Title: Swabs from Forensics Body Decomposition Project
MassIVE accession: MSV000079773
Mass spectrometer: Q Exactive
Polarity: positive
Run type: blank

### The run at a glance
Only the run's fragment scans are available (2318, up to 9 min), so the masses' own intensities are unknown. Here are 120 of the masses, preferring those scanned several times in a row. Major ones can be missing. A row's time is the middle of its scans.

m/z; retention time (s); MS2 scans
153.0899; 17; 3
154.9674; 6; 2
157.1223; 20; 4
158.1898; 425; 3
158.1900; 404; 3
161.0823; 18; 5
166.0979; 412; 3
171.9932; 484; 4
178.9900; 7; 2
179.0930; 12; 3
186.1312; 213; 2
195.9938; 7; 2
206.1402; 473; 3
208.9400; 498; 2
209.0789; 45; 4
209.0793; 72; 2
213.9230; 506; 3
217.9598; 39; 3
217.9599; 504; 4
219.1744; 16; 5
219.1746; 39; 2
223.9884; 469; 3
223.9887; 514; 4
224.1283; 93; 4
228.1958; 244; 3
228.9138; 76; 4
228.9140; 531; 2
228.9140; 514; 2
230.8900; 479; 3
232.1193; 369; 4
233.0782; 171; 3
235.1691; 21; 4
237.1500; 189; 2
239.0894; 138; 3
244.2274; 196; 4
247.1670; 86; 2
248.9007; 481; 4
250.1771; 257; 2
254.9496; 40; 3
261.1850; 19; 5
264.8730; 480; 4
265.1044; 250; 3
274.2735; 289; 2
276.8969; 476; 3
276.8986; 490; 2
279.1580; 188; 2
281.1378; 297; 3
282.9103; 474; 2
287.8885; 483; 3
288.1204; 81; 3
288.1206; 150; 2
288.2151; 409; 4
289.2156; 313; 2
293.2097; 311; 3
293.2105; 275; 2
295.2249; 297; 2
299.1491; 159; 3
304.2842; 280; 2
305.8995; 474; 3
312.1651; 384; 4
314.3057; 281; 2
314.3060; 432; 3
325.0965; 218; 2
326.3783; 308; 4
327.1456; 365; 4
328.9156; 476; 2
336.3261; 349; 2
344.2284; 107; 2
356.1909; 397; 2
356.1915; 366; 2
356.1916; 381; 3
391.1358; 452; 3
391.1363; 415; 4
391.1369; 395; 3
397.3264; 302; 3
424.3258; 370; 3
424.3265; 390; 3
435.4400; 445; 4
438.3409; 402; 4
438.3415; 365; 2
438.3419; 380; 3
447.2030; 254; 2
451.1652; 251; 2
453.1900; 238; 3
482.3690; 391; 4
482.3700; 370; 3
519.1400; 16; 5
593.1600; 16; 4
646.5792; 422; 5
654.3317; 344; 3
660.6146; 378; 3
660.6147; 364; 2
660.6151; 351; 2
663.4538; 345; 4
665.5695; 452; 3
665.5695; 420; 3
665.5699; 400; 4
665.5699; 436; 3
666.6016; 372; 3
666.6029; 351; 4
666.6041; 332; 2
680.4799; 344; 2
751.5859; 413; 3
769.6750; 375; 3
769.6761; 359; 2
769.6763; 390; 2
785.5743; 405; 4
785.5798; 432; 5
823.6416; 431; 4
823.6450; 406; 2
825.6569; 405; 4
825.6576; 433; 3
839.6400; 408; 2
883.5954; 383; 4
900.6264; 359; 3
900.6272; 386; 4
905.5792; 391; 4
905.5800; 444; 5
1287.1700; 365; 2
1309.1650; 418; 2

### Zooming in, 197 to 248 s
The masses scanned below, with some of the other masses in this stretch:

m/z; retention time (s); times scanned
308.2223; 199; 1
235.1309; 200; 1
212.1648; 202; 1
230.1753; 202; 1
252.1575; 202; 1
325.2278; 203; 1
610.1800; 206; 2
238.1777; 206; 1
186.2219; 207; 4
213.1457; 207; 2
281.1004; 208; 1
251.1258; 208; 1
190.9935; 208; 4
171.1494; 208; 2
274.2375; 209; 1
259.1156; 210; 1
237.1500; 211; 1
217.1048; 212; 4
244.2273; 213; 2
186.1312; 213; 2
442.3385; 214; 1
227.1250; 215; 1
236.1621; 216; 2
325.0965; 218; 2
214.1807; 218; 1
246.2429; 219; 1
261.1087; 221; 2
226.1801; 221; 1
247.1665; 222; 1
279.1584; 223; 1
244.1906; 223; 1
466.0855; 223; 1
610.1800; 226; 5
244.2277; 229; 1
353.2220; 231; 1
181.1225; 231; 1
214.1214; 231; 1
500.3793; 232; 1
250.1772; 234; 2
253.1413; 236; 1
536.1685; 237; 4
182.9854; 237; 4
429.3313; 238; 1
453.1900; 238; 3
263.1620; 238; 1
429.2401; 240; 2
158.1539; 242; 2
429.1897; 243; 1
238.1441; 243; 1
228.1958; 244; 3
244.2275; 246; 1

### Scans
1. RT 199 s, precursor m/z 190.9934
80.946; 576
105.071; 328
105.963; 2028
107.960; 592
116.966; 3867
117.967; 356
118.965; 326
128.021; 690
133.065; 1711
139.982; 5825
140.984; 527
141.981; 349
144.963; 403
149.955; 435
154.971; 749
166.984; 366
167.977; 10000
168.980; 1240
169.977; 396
Reads as inorganic or metal-containing ion. (p = 0.80)

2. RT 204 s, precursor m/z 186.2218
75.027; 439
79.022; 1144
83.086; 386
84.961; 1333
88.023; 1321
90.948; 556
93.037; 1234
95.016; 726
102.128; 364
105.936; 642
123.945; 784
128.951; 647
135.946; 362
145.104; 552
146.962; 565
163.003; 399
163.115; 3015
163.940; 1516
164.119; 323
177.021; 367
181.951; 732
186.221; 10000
Best ion formula, uncertain: C12H28N+. This spectrum alone may not be enough to confirm it.

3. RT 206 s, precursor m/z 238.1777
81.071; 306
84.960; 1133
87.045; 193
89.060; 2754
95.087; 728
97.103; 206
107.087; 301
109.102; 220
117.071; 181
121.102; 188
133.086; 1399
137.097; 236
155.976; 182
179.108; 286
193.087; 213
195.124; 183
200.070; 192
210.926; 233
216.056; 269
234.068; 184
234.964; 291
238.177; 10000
Small ions: 89.060 C4H9O2+, 87.045 C4H7O2+. Often a marker: 89.060 (polyethylene glycol unit); isomers are possible.

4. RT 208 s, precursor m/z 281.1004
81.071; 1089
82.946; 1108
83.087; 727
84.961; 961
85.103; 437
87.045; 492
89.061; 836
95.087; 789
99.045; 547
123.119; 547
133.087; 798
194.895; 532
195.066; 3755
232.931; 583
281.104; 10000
Small ions: 99.045 C5H7O2+, 95.087 C7H11+, 89.061 C4H9O2+, 87.045 C4H7O2+, 83.087 C6H11+, 81.071 C6H9+. Often a marker: 89.061 (polyethylene glycol unit); isomers are possible. Candidate ion formulas, none certain: C14H17O6+ 0.22.

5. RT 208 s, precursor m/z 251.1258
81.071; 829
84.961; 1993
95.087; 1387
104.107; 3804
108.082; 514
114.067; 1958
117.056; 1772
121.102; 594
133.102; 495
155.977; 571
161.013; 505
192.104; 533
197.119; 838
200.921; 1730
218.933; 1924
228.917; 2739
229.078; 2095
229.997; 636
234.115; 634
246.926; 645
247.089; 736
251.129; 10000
Small ions: 121.102 C9H13+, 104.107 C5H14NO+, 95.087 C7H11+, 81.071 C6H9+. Often a marker: 104.107 (choline); isomers are possible.

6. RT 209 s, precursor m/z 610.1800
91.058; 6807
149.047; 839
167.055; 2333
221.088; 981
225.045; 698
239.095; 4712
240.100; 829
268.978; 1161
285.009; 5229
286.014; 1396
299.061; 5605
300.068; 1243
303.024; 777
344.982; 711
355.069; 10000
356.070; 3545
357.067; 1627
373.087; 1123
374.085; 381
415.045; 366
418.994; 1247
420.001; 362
Reads as siloxane background ion. (p = 0.95)

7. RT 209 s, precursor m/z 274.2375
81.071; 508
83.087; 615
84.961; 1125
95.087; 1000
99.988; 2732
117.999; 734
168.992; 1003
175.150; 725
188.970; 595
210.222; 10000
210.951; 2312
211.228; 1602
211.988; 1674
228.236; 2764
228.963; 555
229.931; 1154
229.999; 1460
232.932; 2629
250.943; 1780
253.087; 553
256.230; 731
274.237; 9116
C15H32NO3+; most likely C15H31NO3 as [M+H]+. No structure assigned.

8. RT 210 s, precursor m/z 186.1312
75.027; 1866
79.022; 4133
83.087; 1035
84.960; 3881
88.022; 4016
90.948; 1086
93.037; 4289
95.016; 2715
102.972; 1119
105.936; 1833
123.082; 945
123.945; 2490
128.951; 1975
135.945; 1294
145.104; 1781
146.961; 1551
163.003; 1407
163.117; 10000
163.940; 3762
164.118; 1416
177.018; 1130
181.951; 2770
Best ion formula, uncertain: C10H20NS+. Much of the strong signal is not assigned to this ion.

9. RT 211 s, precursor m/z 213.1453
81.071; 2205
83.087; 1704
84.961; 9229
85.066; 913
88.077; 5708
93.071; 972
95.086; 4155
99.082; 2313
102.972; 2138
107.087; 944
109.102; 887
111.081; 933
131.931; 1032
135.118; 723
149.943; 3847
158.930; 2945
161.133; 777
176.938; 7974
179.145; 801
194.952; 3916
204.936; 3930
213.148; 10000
Unassigned.

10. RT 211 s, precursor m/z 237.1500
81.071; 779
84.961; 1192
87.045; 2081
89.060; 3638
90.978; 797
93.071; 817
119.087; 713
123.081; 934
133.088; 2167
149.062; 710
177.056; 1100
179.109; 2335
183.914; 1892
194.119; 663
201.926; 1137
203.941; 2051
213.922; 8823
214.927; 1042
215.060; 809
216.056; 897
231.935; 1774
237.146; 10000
Small ions: 123.081 C8H11O+, 119.087 C9H11+, 93.071 C7H9+, 89.060 C4H9O2+, 87.045 C4H7O2+, 81.071 C6H9+. Often a marker: 89.060 (polyethylene glycol unit); isomers are possible.

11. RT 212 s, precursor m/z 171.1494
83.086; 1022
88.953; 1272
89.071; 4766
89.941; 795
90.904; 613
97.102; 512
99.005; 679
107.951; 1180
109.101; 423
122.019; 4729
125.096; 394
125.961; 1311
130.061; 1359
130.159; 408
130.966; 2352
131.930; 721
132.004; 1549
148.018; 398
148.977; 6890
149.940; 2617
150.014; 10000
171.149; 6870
Best ion formula, uncertain: C9H19N2O+. This spectrum alone may not be enough to confirm it. Much of the strong signal is not assigned to this ion.

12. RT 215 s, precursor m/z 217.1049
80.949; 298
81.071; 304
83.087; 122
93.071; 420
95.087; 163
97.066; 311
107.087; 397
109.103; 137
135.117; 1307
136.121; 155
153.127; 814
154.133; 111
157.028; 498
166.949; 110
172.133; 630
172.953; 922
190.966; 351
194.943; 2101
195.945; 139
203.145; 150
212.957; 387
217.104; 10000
No annotation.

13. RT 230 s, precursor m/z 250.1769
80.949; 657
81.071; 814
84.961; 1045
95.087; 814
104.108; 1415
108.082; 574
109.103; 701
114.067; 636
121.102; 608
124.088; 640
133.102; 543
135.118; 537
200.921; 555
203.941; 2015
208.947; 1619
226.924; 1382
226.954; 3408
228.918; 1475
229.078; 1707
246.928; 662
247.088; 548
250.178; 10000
Best ion formula, uncertain: C13H25NNaO2+. Another ion of the same compound would help confirm this.

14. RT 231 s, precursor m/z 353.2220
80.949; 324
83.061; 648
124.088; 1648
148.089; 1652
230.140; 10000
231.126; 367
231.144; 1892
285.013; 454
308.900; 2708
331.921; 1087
Likely magnesium adduct ion: MgC13H35N3O4S+. (p = 0.71)

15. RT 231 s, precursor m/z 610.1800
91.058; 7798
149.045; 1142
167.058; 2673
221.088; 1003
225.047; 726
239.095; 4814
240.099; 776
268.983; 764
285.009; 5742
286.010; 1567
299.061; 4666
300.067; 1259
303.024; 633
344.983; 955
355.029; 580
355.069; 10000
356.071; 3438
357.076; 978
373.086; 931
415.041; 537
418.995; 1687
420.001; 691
Reads as siloxane background ion. (p = 0.95)

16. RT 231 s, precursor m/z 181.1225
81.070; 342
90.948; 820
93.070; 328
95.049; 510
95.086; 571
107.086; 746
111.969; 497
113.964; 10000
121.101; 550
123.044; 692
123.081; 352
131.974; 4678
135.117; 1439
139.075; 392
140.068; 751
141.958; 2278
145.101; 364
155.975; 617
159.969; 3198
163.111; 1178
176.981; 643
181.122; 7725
Best ion formula, uncertain: C11H17O2+. This spectrum alone may not be enough to confirm it. Much of the strong signal is not assigned to this ion.

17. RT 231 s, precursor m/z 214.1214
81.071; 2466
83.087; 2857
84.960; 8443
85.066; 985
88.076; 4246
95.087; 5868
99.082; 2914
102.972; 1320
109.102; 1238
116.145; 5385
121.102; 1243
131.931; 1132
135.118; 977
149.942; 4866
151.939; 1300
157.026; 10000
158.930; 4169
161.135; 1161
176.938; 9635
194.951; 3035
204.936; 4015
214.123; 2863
Best ion formula, uncertain: C12H17NNaO+. Another ion of the same compound would help confirm this.

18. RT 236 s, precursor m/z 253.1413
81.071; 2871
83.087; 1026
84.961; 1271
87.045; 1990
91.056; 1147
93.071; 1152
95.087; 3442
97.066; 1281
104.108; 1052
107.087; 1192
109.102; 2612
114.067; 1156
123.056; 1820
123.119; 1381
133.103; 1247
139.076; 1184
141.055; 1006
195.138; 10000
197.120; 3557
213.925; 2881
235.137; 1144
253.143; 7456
Best ion formula, uncertain: C12H22NaO4+. This spectrum alone may not be enough to confirm it. (p = 0.60).
Annotated peaks: 253.143: C12H22NaO4+ precursor; 195.138: C12H19O2+; 141.055: C7H9O3+; 139.076: C8H11O2+; 109.102: C8H13+; 107.087: C8H11+; 97.066: C6H9O+; 93.071: C7H9+; 87.045: C4H7O2+; 83.087: C6H11+; 81.071: C6H9+

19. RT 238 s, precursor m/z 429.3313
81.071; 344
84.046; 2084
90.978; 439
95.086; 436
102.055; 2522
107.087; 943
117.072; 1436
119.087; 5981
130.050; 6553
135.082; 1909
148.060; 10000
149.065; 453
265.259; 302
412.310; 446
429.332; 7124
Small ions: 130.050 C5H8NO3+, 102.055 C4H8NO2+.

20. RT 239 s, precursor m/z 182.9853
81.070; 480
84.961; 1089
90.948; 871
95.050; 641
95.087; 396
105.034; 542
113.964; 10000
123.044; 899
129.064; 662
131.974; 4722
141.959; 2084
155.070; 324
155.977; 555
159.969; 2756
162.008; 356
Reads as inorganic or metal-containing ion. (p = 0.80)

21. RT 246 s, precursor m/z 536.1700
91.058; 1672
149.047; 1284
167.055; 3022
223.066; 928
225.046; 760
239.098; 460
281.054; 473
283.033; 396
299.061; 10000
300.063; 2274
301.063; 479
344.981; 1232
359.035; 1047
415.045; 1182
Reads as siloxane background ion. (p = 0.95)

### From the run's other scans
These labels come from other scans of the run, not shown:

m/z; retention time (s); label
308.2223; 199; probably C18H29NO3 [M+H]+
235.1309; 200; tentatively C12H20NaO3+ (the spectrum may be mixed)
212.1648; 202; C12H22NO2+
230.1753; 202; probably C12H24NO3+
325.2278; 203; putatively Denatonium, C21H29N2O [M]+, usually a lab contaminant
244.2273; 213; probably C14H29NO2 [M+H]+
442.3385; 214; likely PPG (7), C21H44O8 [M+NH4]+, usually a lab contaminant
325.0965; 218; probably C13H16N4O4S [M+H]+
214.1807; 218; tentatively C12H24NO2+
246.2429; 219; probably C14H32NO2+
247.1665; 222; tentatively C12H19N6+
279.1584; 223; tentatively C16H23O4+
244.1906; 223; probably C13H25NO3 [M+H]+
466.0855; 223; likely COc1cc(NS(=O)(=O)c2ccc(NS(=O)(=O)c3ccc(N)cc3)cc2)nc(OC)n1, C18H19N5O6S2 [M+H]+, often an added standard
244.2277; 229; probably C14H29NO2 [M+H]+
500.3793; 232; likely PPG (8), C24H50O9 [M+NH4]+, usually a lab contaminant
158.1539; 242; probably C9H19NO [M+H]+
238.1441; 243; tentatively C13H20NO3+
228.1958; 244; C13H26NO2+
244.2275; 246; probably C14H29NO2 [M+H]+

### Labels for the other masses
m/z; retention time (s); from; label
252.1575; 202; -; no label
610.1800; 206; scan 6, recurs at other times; probably a siloxane background ion (perhaps background, or a peak's tail)
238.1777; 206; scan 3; no label
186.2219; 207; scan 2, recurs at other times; tentatively C12H28N+ (perhaps background, or a peak's tail)
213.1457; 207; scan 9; no label
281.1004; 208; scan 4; no label
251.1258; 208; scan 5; no label
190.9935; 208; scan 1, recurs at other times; probably an inorganic or metal-containing ion (perhaps background, or a peak's tail)
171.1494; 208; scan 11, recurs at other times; tentatively C9H19N2O+ (the spectrum may be mixed) (perhaps background, or a peak's tail)
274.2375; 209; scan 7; probably C15H31NO3 [M+H]+
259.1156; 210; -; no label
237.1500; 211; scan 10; no label
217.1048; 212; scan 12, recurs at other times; no label (perhaps background, or a peak's tail)
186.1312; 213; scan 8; tentatively C10H20NS+ (the spectrum may be mixed)
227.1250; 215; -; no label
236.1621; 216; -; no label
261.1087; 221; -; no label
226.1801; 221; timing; probably [M+H-H2O]+ of the molecule that gives 244.1906 (C13H25NO3)
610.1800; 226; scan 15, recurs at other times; probably a siloxane background ion (perhaps background, or a peak's tail)
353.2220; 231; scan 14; probably a magnesium adduct ion
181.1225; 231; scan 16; tentatively C11H17O2+ (the spectrum may be mixed)
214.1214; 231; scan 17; tentatively C12H17NNaO+
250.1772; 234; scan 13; tentatively C13H25NNaO2+
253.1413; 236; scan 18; tentatively C12H22NaO4+
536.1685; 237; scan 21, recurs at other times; probably a siloxane background ion (perhaps background, or a peak's tail)
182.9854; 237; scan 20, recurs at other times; probably an inorganic or metal-containing ion (perhaps background, or a peak's tail)
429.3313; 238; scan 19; no label
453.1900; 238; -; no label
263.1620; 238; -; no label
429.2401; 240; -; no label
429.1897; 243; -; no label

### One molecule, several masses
- At 223 s, 2 masses probably come from one molecule, C13H25NO3: 244.1906 [M+H]+ and 226.1801 [M+H-H2O]+.